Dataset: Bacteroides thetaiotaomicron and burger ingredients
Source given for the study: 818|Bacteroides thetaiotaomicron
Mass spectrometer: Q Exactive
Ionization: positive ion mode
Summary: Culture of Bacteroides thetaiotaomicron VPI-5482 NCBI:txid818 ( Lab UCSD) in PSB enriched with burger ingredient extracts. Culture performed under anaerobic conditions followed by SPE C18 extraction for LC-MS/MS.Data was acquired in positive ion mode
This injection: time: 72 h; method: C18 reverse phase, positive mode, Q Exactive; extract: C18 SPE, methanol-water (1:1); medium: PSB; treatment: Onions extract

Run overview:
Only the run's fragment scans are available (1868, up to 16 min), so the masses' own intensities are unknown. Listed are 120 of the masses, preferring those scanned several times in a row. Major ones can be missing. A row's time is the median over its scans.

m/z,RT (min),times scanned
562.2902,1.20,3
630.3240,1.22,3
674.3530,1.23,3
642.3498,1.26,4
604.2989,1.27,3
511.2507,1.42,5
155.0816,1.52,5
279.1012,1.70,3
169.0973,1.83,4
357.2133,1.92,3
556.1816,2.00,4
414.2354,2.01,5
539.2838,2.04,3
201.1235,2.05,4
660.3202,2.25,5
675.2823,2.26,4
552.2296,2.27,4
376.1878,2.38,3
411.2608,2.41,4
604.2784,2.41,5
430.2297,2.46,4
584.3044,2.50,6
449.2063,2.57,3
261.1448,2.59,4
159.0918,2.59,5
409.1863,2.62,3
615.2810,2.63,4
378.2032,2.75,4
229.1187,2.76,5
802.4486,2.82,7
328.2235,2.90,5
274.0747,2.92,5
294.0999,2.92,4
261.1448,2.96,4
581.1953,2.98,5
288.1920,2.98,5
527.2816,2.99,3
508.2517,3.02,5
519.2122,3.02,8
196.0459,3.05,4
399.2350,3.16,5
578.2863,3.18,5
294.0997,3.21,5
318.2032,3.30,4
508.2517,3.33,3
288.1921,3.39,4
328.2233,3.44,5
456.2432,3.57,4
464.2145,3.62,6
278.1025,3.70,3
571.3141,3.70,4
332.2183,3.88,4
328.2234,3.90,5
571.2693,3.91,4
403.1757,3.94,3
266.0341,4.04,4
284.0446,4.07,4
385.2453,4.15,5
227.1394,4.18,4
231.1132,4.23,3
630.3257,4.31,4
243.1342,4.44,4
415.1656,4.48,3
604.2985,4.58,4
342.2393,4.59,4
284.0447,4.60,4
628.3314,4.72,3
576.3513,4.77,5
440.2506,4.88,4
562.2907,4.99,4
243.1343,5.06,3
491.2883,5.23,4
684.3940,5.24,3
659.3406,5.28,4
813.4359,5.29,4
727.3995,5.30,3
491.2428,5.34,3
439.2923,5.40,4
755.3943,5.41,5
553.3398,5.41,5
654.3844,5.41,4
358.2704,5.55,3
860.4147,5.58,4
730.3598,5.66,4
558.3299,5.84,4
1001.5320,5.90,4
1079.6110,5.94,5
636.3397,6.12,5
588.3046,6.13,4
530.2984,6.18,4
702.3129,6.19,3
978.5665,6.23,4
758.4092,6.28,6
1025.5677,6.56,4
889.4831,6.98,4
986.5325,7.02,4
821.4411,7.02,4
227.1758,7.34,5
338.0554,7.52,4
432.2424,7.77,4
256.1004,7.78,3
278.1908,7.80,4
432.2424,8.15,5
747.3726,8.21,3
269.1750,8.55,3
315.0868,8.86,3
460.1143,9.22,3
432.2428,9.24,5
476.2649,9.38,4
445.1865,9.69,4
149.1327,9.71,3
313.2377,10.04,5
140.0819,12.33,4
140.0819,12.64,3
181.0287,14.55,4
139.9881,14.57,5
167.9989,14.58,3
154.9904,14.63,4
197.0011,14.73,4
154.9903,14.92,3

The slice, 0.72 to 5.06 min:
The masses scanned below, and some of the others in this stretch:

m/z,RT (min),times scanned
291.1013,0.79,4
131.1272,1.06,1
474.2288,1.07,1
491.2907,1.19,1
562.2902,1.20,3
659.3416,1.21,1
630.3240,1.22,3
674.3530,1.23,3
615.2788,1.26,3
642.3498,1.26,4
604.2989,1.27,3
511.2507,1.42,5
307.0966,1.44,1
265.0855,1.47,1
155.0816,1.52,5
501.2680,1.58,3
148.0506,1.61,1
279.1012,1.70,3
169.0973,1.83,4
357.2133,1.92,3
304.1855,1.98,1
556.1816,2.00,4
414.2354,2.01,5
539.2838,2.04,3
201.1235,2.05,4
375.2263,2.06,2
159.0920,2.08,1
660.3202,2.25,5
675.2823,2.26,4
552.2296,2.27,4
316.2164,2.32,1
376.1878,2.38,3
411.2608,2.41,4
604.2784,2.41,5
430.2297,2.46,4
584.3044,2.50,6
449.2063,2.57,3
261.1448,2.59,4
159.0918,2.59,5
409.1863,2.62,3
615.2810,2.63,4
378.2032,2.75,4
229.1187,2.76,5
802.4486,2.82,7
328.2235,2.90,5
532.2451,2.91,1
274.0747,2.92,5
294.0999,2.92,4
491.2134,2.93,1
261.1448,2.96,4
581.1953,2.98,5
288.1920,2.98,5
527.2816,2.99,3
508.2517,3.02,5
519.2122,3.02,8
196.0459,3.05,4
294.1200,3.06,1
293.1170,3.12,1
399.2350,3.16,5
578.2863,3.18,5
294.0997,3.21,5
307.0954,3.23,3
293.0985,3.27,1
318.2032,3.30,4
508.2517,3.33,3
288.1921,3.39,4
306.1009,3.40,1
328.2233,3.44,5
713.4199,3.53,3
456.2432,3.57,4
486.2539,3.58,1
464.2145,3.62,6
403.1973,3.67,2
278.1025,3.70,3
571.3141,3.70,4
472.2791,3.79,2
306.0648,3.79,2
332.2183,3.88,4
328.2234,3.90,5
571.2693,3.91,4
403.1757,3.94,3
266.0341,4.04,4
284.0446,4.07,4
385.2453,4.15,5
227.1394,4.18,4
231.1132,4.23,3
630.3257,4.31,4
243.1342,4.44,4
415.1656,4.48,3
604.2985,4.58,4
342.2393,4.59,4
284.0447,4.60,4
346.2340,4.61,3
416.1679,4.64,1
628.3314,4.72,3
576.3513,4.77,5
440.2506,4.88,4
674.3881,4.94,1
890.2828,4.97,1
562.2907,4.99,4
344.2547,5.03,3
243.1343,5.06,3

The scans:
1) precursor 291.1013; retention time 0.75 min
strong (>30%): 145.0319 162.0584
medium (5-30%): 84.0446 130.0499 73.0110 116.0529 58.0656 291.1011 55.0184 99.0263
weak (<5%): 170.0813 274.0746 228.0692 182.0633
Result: Tentatively CC=CSCC(NC(=O)CCC(N)C(=O)O)C(=O)O or a related isomer (C11H18N2O5S, [M+H]+).
Peak assignments: 55.0184 C3H3O+ | 58.0656 C3H8N+ | 73.0110 C3H5S+ | 84.0446 C4H6NO+ | 99.0263 C5H7S+ | 116.0529 C5H10NS+ | 130.0499 C5H8NO3+ | 145.0319 C6H9O2S+ | 162.0584 C6H12NO2S+ | 291.1011 C11H19N2O5S+ (precursor)
Structure candidates for C11H18N2O5S [M+H]+, most likely first: CC=CSCC(NC(=O)CCC(N)C(=O)O)C(=O)O 39% | none of these 61%

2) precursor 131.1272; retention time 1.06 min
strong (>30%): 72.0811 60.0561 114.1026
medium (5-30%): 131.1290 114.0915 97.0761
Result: Ion C5H15N4+, likely [M+H]+ of C5H14N4; structure open. Likely class: Organonitrogen compounds.
Peak assignments: 72.0811 C4H10N+ loss of CH5N3 | 114.1026 C5H12N3+ loss of NH3 | 131.1290 C5H15N4+ (precursor)
Structure candidates for C5H14N4 [M+H]+, most likely first: Agmatine, N=C(N)NCCCCN 29% | none of these 71%

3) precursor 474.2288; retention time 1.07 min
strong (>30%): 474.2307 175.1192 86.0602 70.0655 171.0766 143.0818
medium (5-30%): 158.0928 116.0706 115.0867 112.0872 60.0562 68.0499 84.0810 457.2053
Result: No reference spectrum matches. Formula candidates: C22H32N7O3S+ 0.17. Low-mass fragments fit 171.0766 C7H11N2O3+, 158.0928 C6H12N3O2+, 143.0818 C6H11N2O2+, 116.0706 C5H10NO2+, 115.0867 C5H11N2O+, 112.0872 C5H10N3+, 86.0602 C4H8NO+, 84.0810 C5H10N+, 70.0655 C4H8N+, 68.0499 C4H6N+.

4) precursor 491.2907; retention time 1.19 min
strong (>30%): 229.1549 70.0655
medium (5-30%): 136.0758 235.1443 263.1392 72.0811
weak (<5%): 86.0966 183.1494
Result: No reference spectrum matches. Formula candidates: C30H39N2O4+ 0.84. The first would be C30H38N2O4 as [M+H]+. Under C30H39N2O4+: fragment formulas: 263.1392 C14H19N2O3+, 235.1443 C13H19N2O2+, 229.1549 C11H21N2O3+, 136.0758 C8H10NO+, 86.0966 C5H12N+, 72.0811 C4H10N+, 70.0655 C4H8N+.

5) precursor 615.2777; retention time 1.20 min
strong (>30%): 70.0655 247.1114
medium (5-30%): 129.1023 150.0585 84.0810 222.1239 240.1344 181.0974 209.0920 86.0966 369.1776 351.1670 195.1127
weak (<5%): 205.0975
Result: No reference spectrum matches. Formula: undetermined. Low-mass fragments fit 129.1023 C6H13N2O+, 86.0966 C5H12N+, 84.0810 C5H10N+, 70.0655 C4H8N+.

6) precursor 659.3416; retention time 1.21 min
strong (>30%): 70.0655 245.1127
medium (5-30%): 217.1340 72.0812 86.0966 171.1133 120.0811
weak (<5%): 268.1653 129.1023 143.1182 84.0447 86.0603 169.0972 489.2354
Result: [M+H]+ of C32H46N6O9; probably CC(NC(=O)C(N)C(C)C)C(=O)N1CCCC1C(=O)NC(Cc1ccccc1)C(=O)N1CCCC1C(=O)NC(CCC(=O)O)C(=O)O or a near isomer. Likely class: Carboxylic acids and derivatives.
Peak assignments: 70.0655 C4H8N+ | 72.0812 C4H10N+ | 86.0966 C5H12N+ | 120.0811 C8H10N+ | 129.1023 C6H13N2O+ | 171.1133 C8H15N2O2+ | 217.1340 C13H17N2O+ | 245.1127 C10H17N2O5+ | 268.1653 C13H22N3O3+

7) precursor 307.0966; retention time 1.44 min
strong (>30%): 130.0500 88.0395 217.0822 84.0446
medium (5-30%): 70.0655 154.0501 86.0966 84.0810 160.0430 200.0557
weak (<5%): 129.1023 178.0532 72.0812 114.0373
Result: [M+H]+ of C11H18N2O6S; best candidate, uncertain: Glutamyl-S-(C3H5)-Cysteine sulfoxide, CC=C[S+]([O-])CC(NC(=O)CCC(N)C(=O)O)C(=O)O. Likely class: Carboxylic acids and derivatives.
Peak assignments: 70.0655 C4H8N+ | 84.0446 C4H6NO+ | 84.0810 C5H10N+ | 86.0966 C5H12N+ | 88.0395 C3H6NO2+ | 129.1023 C6H13N2O+ | 130.0500 C5H8NO3+ | 154.0501 C7H8NO3+ | 160.0430 C6H10NO2S+ | 178.0532 C6H12NO3S+ | 200.0557 C8H10NO5+ | 217.0822 C8H13N2O5+ loss of C3H6OS
Structure candidates for C11H18N2O6S [M+H]+, most likely first: Glutamyl-S-(C3H5)-Cysteine sulfoxide, CC=C[S+]([O-])CC(NC(=O)CCC(N)C(=O)O)C(=O)O 59% | none of these 41%

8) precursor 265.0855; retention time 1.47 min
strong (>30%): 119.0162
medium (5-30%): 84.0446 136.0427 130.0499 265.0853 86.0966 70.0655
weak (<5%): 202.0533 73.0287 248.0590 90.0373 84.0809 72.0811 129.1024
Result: [M+H]+ of C9H16N2O5S; best candidate, uncertain: Glutamyl-S-methylcysteine, CSCC(NC(=O)CCC(N)C(=O)O)C(=O)O.
Peak assignments: 70.0655 C4H8N+ | 73.0287 C3H5O2+ | 84.0446 C4H6NO+ | 86.0966 C5H12N+ | 119.0162 C4H7O2S+ | 130.0499 C5H8NO3+ | 136.0427 C4H10NO2S+ | 202.0533 C8H12NO3S+ loss of CH5NO2 | 265.0853 C9H17N2O5S+ (precursor)
Structure candidates for C9H16N2O5S [M+H]+, most likely first: Glutamyl-S-methylcysteine, CSCC(NC(=O)CCC(N)C(=O)O)C(=O)O 68% | none of these 32%

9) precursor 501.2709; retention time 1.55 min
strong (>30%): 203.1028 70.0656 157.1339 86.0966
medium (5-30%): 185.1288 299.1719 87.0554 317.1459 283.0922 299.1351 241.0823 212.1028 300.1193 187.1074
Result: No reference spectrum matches. Formula candidates: C26H37N4O6+ 0.13. Low-mass fragments fit 157.1339 C8H17N2O+, 87.0554 C3H7N2O+, 86.0966 C5H12N+, 70.0656 C4H8N+.

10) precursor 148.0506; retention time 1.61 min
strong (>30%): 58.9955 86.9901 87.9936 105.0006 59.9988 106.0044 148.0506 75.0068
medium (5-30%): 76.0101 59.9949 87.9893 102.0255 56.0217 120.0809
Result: Ion formula probably C6H11O2S+. The selected precursor is its M+1 isotope peak.

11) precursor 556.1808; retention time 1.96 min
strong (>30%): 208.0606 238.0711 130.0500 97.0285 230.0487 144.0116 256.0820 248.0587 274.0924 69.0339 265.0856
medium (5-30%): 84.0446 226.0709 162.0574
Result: Ion formula probably C20H34N3O13S+.
Peak assignments: 69.0339 C4H5O+ | 84.0446 C4H6NO+ | 97.0285 C5H5O2+ | 130.0500 C5H8NO3+ | 144.0116 C5H6NO2S+ | 208.0606 C10H10NO4+ | 226.0709 C10H12NO5+ | 230.0487 C9H12NO4S+ | 238.0711 C11H12NO5+ | 248.0587 C9H14NO5S+ | 256.0820 C11H14NO6+ | 274.0924 C11H16NO7+
Structure candidates for C20H33N3O13S [M+H]+, most likely first: N-Fructosyl S-(2-carboxypropyl)glutathione, CC(CSCC(NC(=O)CCC(NCC1(O)OCC(O)C(O)C1O)C(=O)O)C(=O)NCC(=O)O)C(=O)O 15% | CC(CSCC(NC(=O)CCC(NC1(CO)OC(CO)C(O)C1O)C(=O)O)C(=O)NCC(=O)O)C(=O)O 3% | none of these 82%

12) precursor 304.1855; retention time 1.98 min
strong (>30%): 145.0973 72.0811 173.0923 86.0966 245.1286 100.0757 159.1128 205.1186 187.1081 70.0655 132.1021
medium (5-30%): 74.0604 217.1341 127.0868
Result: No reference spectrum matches. Formula: undetermined. Low-mass fragments fit 173.0923 C7H13N2O3+, 159.1128 C7H15N2O2+, 145.0973 C6H13N2O2+, 132.1021 C6H14NO2+, 127.0868 C6H11N2O+, 100.0757 C5H10NO+, 86.0966 C5H12N+, 74.0604 C3H8NO+, 72.0811 C4H10N+, 70.0655 C4H8N+.

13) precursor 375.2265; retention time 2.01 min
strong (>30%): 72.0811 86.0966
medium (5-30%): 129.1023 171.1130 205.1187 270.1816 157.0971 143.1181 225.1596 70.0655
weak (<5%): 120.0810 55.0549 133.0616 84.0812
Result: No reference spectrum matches. Formula: undetermined. Low-mass fragments fit 171.1130 C8H15N2O2+, 157.0971 C7H13N2O2+, 143.1181 C7H15N2O+, 129.1023 C6H13N2O+, 86.0966 C5H12N+, 72.0811 C4H10N+, 70.0655 C4H8N+.

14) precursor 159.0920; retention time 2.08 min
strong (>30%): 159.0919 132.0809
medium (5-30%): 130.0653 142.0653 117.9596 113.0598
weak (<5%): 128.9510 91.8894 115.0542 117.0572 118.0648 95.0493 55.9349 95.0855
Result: Ion C10H11N2+, likely [M+H]+ of C10H10N2; structure open.
Peak assignments: 130.0653 C9H8N+ loss of CH3N | 132.0809 C9H10N+ loss of HCN | 142.0653 C10H8N+ loss of NH3 | 159.0919 C10H11N2+ (precursor)
Structure candidates for C10H10N2 [M+H]+, most likely first: 1,2,3,4-tetrahydropyrrolo[2,3-b]indole, c1ccc2c3c([nH]c2c1)NCC3 15% | none of these 85%

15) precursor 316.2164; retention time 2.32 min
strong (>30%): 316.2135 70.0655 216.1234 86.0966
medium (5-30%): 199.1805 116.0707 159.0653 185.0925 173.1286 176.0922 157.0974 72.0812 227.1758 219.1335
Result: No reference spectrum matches. Formula: undetermined. Low-mass fragments fit 116.0707 C5H10NO2+, 86.0966 C5H12N+, 72.0812 C4H10N+, 70.0655 C4H8N+.

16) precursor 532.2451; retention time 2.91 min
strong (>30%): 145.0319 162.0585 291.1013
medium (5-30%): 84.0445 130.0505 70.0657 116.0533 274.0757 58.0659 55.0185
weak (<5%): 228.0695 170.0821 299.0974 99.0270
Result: Ion formula probably C22H38N5O8S+. This ion alone may not settle the call.
Peak assignments: 55.0185 C3H3O+ | 58.0659 C3H8N+ | 70.0657 C4H8N+ | 84.0445 C4H6NO+ | 116.0533 C5H10NS+ | 130.0505 C5H8NO3+ | 145.0319 C6H9O2S+ | 162.0585 C6H12NO2S+ | 170.0821 C8H12NO3+ | 228.0695 C10H14NO3S+ | 274.0757 C12H12N5OS+

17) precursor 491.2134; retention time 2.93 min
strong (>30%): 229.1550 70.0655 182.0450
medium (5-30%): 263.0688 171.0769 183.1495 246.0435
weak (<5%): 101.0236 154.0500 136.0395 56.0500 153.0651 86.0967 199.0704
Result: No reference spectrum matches. Formula: undetermined. Low-mass fragments fit 171.0769 C7H11N2O3+, 70.0655 C4H8N+.

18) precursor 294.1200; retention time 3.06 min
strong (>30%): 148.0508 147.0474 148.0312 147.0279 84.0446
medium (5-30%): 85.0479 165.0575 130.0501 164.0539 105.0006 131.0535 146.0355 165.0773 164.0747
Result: Ion C11H21N2O5S+, likely [M+H]+ of C11H20N2O5S; structure open. The selected precursor is its M+1 isotope peak.

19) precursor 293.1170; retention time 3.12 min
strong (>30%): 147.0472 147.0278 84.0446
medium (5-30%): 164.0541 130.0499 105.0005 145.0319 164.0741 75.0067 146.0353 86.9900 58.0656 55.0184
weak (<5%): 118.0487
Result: [M+H]+ of C11H20N2O5S; best candidate, uncertain: CCCSCC(NC(=O)CCC(N)C(=O)O)C(=O)O. Likely class: Carboxylic acids and derivatives.
Peak assignments: 55.0184 C3H3O+ | 58.0656 C3H8N+ | 84.0446 C4H6NO+ | 86.9900 C3H3OS+ | 105.0005 C3H5O2S+ | 130.0499 C5H8NO3+ | 145.0319 C6H9O2S+ | 147.0472 C6H11O2S+ | 164.0741 C6H14NO2S+
Structure candidates for C11H20N2O5S [M+H]+, most likely first: CCCSCC(NC(=O)CCC(N)C(=O)O)C(=O)O 65% | none of these 35%

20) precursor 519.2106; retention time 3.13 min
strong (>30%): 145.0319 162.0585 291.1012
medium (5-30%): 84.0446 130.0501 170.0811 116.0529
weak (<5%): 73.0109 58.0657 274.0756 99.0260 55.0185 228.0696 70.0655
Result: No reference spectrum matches. Formula: undetermined. Low-mass fragments fit 170.0811 C8H12NO3+, 130.0501 C5H8NO3+, 84.0446 C4H6NO+.

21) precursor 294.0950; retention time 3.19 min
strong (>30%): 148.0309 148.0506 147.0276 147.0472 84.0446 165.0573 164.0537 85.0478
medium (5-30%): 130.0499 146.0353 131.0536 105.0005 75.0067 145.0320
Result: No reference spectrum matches. Formula: undetermined. Low-mass fragments fit 130.0499 C5H8NO3+, 84.0446 C4H6NO+.

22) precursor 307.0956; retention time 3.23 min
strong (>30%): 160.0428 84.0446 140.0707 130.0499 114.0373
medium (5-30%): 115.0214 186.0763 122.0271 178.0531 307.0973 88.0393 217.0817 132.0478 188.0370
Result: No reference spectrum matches. Formula candidates: C11H19N2O6S+ 0.83. The first would be C11H18N2O6S as [M+H]+. Under C11H19N2O6S+: assigned ions: 217.0817 C8H13N2O5+, 188.0370 C7H10NO3S+, 186.0763 C8H12NO4+, 178.0531 C6H12NO3S+, 160.0428 C6H10NO2S+, 140.0707 C7H10NO2+, 132.0478 C5H10NOS+, 130.0499 C5H8NO3+, 122.0271 C3H8NO2S+, 115.0214 C5H7OS+, 114.0373 C5H8NS+, 88.0393 C3H6NO2+, 84.0446 C4H6NO+. Mass differences fit C5H7NO3 to 178.0531.

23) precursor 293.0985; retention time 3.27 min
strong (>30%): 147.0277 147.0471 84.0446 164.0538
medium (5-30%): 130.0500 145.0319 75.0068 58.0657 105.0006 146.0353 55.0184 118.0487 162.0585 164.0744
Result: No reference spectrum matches. Formula: undetermined. Low-mass fragments fit 130.0500 C5H8NO3+, 84.0446 C4H6NO+, 58.0657 C3H8N+.

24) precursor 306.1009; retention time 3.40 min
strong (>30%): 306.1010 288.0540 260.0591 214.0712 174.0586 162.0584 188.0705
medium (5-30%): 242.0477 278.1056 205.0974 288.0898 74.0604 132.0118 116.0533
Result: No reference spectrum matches. Formula: undetermined. Mass differences fit H2O to 288.0898, CO to 278.1056, C2H6O to 260.0591, C5H8O4 to 174.0586. Low-mass fragments fit 74.0604 C3H8NO+.

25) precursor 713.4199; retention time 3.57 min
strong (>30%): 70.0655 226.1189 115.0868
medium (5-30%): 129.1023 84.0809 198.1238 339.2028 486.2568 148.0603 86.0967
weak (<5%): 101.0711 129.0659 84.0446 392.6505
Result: Ion C32H57N8O10+, likely [M+H]+ of C32H56N8O10; structure open. Likely class: Carboxylic acids and derivatives.
Peak assignments: 70.0655 C4H8N+ | 84.0809 C5H10N+ | 86.0967 C5H12N+ | 101.0711 C4H9N2O+ | 115.0868 C5H11N2O+ | 129.0659 C5H9N2O2+ | 129.1023 C6H13N2O+ | 148.0603 C5H10NO4+ | 198.1238 C9H16N3O2+ | 226.1189 C10H16N3O3+ | 339.2028 C16H27N4O4+ | 486.2568 C21H36N5O8+

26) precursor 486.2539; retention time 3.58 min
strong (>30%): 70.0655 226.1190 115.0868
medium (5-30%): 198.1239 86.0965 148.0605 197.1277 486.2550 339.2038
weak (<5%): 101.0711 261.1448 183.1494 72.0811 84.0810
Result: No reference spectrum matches. Formula: undetermined. Low-mass fragments fit 148.0605 C5H10NO4+, 115.0868 C5H11N2O+, 86.0965 C5H12N+, 70.0655 C4H8N+.

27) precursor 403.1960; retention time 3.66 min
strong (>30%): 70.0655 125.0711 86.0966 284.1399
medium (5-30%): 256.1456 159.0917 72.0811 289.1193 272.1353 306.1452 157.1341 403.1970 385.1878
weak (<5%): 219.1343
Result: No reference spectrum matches. Formula: undetermined. Low-mass fragments fit 159.0917 C10H11N2+, 157.1341 C8H17N2O+, 125.0711 C6H9N2O+, 86.0966 C5H12N+, 72.0811 C4H10N+, 70.0655 C4H8N+.

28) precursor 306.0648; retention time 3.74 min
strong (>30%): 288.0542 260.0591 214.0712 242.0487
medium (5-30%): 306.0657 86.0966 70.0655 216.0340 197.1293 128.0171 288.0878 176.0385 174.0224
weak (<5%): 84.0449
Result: Ion formula probably C11H16NO7S+. Likely class: Carboxylic acids and derivatives.
Peak assignments: 70.0655 C4H8N+ | 84.0449 C4H6NO+ | 86.0966 C5H12N+ | 128.0171 C5H6NOS+ | 174.0224 C6H8NO3S+ | 176.0385 C6H10NO3S+ | 214.0712 C9H12NO5+ loss of C2H4O2S | 242.0487 C10H12NO4S+ loss of CH2O2 + H2O | 260.0591 C10H14NO5S+ loss of CH2O2 | 288.0542 C11H14NO6S+ loss of H2O | 306.0657 C11H16NO7S+ (precursor)

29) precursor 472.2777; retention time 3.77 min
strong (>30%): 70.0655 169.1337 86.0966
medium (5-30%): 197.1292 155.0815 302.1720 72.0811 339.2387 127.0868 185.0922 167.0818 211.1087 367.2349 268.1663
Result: Ion C21H38N5O7+, likely [M+H]+ of C21H37N5O7; structure open. This scan alone may not settle the call.
Peak assignments: 70.0655 C4H8N+ | 72.0811 C4H10N+ | 86.0966 C5H12N+ | 127.0868 C6H11N2O+ | 155.0815 C7H11N2O2+ | 167.0818 C8H11N2O2+ | 169.1337 C9H17N2O+ | 185.0922 C8H13N2O3+ | 197.1292 C10H17N2O2+ | 211.1087 C10H15N2O3+ | 268.1663 C13H22N3O3+ | 302.1720 C13H24N3O5+ | 367.2349 C18H31N4O4+

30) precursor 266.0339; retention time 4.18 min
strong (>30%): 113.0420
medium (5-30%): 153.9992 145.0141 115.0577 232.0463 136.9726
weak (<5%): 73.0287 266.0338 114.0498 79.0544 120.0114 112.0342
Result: Ion formula probably C9H16NO2S3+.
Peak assignments: 73.0287 C3H5O2+ | 113.0420 C6H9S+ | 115.0577 C6H11S+ | 136.9726 C3H5O2S2+ | 145.0141 C6H9S2+ | 153.9992 C3H8NO2S2+ | 232.0463 C9H14NO2S2+ loss of H2S | 266.0338 C9H16NO2S3+ (precursor)

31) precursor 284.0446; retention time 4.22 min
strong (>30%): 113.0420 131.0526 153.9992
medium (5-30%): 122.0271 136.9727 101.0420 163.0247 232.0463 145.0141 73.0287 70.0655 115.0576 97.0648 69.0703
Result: Ion C9H18NO3S3+, likely [M+H]+ of C9H17NO3S3; structure open. Likely class: Carboxylic acids and derivatives.
Peak assignments: 69.0703 C5H9+ | 70.0655 C4H8N+ | 73.0287 C3H5O2+ | 97.0648 C6H9O+ | 101.0420 C5H9S+ | 113.0420 C6H9S+ | 115.0576 C6H11S+ | 122.0271 C3H8NO2S+ | 131.0526 C6H11OS+ | 136.9727 C3H5O2S2+ | 145.0141 C6H9S2+ | 153.9992 C3H8NO2S2+ | 163.0247 C6H11OS2+ | 232.0463 C9H14NO2S2+

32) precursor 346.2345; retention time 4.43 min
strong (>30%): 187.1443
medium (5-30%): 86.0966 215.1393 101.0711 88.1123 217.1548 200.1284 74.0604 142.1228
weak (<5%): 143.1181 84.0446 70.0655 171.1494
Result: Ion C16H32N3O5+, likely [M+H]+ of C16H31N3O5; structure open. Likely class: Polypeptides.
Peak assignments: 74.0604 C3H8NO+ | 84.0446 C4H6NO+ | 86.0966 C5H12N+ | 88.1123 C5H14N+ | 101.0711 C4H9N2O+ | 142.1228 C8H16NO+ | 143.1181 C7H15N2O+ | 187.1443 C9H19N2O2+ | 200.1284 C10H18NO3+ | 215.1393 C10H19N2O3+ | 217.1548 C10H21N2O3+
Structure candidates for C16H31N3O5 [M+H]+, most likely first: Thr-Ile-Ile, CCC(C)C(NC(=O)C(NC(=O)C(N)C(C)O)C(C)CC)C(=O)O 13% | Thr-Ile-Leu, CCC(C)C(NC(=O)C(N)C(C)O)C(=O)NC(CC(C)C)C(=O)O 7% | Thr-Leu-Ile, CCC(C)C(NC(=O)C(CC(C)C)NC(=O)C(N)C(C)O)C(=O)O 5% | none of these 75%

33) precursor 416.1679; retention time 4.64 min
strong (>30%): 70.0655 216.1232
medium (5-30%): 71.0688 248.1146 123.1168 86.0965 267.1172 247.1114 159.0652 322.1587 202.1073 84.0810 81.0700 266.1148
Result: Ion C17H27N4O6S+, likely [M+H]+ of C17H26N4O6S; structure open. The selected precursor is its M+1 isotope peak.

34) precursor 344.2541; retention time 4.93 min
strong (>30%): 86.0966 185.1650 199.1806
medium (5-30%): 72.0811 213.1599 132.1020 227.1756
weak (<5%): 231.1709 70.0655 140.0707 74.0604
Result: Tentatively Val-Leu-Ile, CCC(C)C(NC(=O)C(CC(C)C)NC(=O)C(N)C(C)C)C(=O)O or a related isomer (C17H33N3O4, [M+H]+).
Peak assignments: 70.0655 C4H8N+ | 72.0811 C4H10N+ | 86.0966 C5H12N+ | 132.1020 C6H14NO2+ | 140.0707 C7H10NO2+ | 185.1650 C10H21N2O+ | 199.1806 C11H23N2O+ | 213.1599 C11H21N2O2+ | 227.1756 C12H23N2O2+ | 231.1709 C11H23N2O3+

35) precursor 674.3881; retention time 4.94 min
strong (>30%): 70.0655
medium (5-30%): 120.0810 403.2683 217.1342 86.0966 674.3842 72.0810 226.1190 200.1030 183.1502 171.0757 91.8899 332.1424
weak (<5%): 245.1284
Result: Ion formula probably C33H52N7O8+.
Peak assignments: 70.0655 C4H8N+ | 72.0810 C4H10N+ | 86.0966 C5H12N+ | 120.0810 C8H10N+ | 171.0757 C7H11N2O3+ | 183.1502 C10H19N2O+ | 200.1030 C8H14N3O3+ | 217.1342 C13H17N2O+ | 226.1190 C10H16N3O3+ | 245.1284 C14H17N2O2+ | 674.3842 C33H52N7O8+ (precursor)

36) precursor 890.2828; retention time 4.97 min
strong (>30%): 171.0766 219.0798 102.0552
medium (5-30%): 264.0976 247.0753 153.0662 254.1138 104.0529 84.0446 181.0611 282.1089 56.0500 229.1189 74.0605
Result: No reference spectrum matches. Formula: undetermined. Low-mass fragments fit 171.0766 C7H11N2O3+, 153.0662 C7H9N2O2+, 102.0552 C4H8NO2+, 84.0446 C4H6NO+, 74.0605 C3H8NO+, 56.0500 C3H6N+.

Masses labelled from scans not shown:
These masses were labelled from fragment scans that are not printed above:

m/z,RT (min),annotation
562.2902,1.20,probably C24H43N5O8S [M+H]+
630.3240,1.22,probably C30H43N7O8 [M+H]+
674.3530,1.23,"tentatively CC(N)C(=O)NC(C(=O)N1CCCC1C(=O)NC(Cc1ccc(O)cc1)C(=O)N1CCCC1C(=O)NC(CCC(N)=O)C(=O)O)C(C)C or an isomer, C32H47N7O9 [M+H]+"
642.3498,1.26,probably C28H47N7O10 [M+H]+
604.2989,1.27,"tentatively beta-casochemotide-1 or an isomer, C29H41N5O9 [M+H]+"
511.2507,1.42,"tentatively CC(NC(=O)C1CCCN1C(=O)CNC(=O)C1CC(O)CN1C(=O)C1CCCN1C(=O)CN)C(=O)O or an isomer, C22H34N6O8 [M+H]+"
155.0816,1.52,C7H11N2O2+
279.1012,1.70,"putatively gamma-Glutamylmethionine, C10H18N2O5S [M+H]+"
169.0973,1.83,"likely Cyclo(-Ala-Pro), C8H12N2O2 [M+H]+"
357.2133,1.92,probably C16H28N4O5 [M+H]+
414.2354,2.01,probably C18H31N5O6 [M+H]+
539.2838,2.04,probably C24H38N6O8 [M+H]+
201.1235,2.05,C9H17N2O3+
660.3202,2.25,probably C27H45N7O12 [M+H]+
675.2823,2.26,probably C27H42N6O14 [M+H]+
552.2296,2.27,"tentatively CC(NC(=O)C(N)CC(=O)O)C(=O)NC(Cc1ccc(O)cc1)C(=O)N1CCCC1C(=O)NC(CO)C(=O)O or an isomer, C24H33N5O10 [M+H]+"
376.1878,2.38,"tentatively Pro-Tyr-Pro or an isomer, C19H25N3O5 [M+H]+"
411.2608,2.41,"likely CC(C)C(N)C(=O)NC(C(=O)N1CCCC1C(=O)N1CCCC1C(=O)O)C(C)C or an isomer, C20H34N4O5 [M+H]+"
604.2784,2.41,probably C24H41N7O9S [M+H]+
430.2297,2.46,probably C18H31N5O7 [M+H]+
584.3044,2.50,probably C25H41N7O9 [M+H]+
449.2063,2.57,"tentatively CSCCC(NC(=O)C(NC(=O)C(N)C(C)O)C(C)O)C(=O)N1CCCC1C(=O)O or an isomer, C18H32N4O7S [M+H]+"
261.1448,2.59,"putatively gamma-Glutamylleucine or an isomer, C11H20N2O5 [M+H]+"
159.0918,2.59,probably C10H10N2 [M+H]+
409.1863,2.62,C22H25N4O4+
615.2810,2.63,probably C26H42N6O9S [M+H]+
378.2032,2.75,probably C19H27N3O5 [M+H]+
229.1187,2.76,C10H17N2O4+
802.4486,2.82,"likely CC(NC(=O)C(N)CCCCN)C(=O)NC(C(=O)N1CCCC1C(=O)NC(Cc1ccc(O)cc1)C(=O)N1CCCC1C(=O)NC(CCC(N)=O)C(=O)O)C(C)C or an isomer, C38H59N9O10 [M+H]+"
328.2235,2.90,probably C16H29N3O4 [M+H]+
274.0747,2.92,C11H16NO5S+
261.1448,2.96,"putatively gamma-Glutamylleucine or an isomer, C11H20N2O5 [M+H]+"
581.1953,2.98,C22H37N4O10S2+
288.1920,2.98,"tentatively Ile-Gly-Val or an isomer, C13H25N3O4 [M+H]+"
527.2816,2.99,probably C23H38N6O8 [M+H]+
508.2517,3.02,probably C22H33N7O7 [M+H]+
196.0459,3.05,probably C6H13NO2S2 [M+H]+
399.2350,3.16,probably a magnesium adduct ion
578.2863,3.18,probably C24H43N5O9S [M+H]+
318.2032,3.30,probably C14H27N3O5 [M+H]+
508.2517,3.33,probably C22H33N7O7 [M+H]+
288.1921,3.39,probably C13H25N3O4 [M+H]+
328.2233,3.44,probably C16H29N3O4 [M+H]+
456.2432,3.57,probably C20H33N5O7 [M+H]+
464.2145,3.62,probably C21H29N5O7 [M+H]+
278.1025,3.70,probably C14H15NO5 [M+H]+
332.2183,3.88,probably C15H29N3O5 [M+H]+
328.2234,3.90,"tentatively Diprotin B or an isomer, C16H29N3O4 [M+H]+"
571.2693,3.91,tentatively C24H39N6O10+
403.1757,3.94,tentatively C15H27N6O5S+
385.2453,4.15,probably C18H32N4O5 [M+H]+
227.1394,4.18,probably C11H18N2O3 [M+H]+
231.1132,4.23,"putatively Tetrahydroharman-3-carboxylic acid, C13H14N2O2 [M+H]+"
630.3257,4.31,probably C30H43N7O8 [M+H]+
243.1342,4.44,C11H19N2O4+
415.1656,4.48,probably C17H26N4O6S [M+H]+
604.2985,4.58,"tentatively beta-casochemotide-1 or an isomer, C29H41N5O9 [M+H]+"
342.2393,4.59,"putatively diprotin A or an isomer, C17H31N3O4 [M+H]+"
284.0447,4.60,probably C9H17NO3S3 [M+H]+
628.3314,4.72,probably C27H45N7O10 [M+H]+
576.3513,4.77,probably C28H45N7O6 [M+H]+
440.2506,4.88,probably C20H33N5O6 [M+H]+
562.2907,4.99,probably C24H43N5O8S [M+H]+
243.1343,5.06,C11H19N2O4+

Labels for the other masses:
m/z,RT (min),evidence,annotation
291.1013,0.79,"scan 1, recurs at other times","tentatively CC=CSCC(NC(=O)CCC(N)C(=O)O)C(=O)O or an isomer, C11H18N2O5S [M+H]+ (perhaps background, or a peak's tail)"
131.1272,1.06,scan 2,probably C5H14N4 [M+H]+
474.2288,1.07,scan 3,unknown
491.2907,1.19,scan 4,unknown
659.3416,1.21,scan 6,"likely CC(NC(=O)C(N)C(C)C)C(=O)N1CCCC1C(=O)NC(Cc1ccccc1)C(=O)N1CCCC1C(=O)NC(CCC(=O)O)C(=O)O or an isomer, C32H46N6O9 [M+H]+"
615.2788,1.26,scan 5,unknown
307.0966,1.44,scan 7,"tentatively Glutamyl-S-(C3H5)-Cysteine sulfoxide, C11H18N2O6S [M+H]+"
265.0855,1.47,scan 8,"tentatively Glutamyl-S-methylcysteine, C9H16N2O5S [M+H]+"
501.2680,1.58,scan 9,unknown
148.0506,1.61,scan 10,perhaps an isotope peak of C6H11O2S+
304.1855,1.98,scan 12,unknown
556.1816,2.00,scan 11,tentatively C20H34N3O13S+
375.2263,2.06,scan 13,unknown
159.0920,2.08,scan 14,probably C10H10N2 [M+H]+
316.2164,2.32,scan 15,unknown
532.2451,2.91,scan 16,tentatively C22H38N5O8S+
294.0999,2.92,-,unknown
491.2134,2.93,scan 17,unknown
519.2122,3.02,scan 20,unknown
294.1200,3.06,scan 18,perhaps an isotope peak of C11H21N2O5S+
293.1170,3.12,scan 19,"tentatively CCCSCC(NC(=O)CCC(N)C(=O)O)C(=O)O, C11H20N2O5S [M+H]+"
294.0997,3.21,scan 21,unknown
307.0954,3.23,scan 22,unknown
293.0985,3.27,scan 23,unknown
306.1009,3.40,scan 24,unknown
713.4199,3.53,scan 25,probably C32H56N8O10 [M+H]+
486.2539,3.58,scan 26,unknown
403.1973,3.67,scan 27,unknown
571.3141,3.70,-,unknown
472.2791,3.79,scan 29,probably C21H37N5O7 [M+H]+
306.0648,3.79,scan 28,tentatively C11H16NO7S+
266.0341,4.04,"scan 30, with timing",probably [M+H-H2O]+ of the molecule that gives 284.0446 (C9H17NO3S3)
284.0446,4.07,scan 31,probably C9H17NO3S3 [M+H]+
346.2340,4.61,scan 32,probably C16H31N3O5 [M+H]+
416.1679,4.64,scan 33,perhaps an isotope peak of C17H27N4O6S+
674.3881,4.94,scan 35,tentatively C33H52N7O8+
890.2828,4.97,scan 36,unknown
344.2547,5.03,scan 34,"tentatively Val-Leu-Ile or an isomer, C17H33N3O4 [M+H]+"

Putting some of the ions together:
- At 4.07 min, 2 masses probably come from one molecule, C9H17NO3S3: 284.0446 [M+H]+ and 266.0341 [M+H-H2O]+.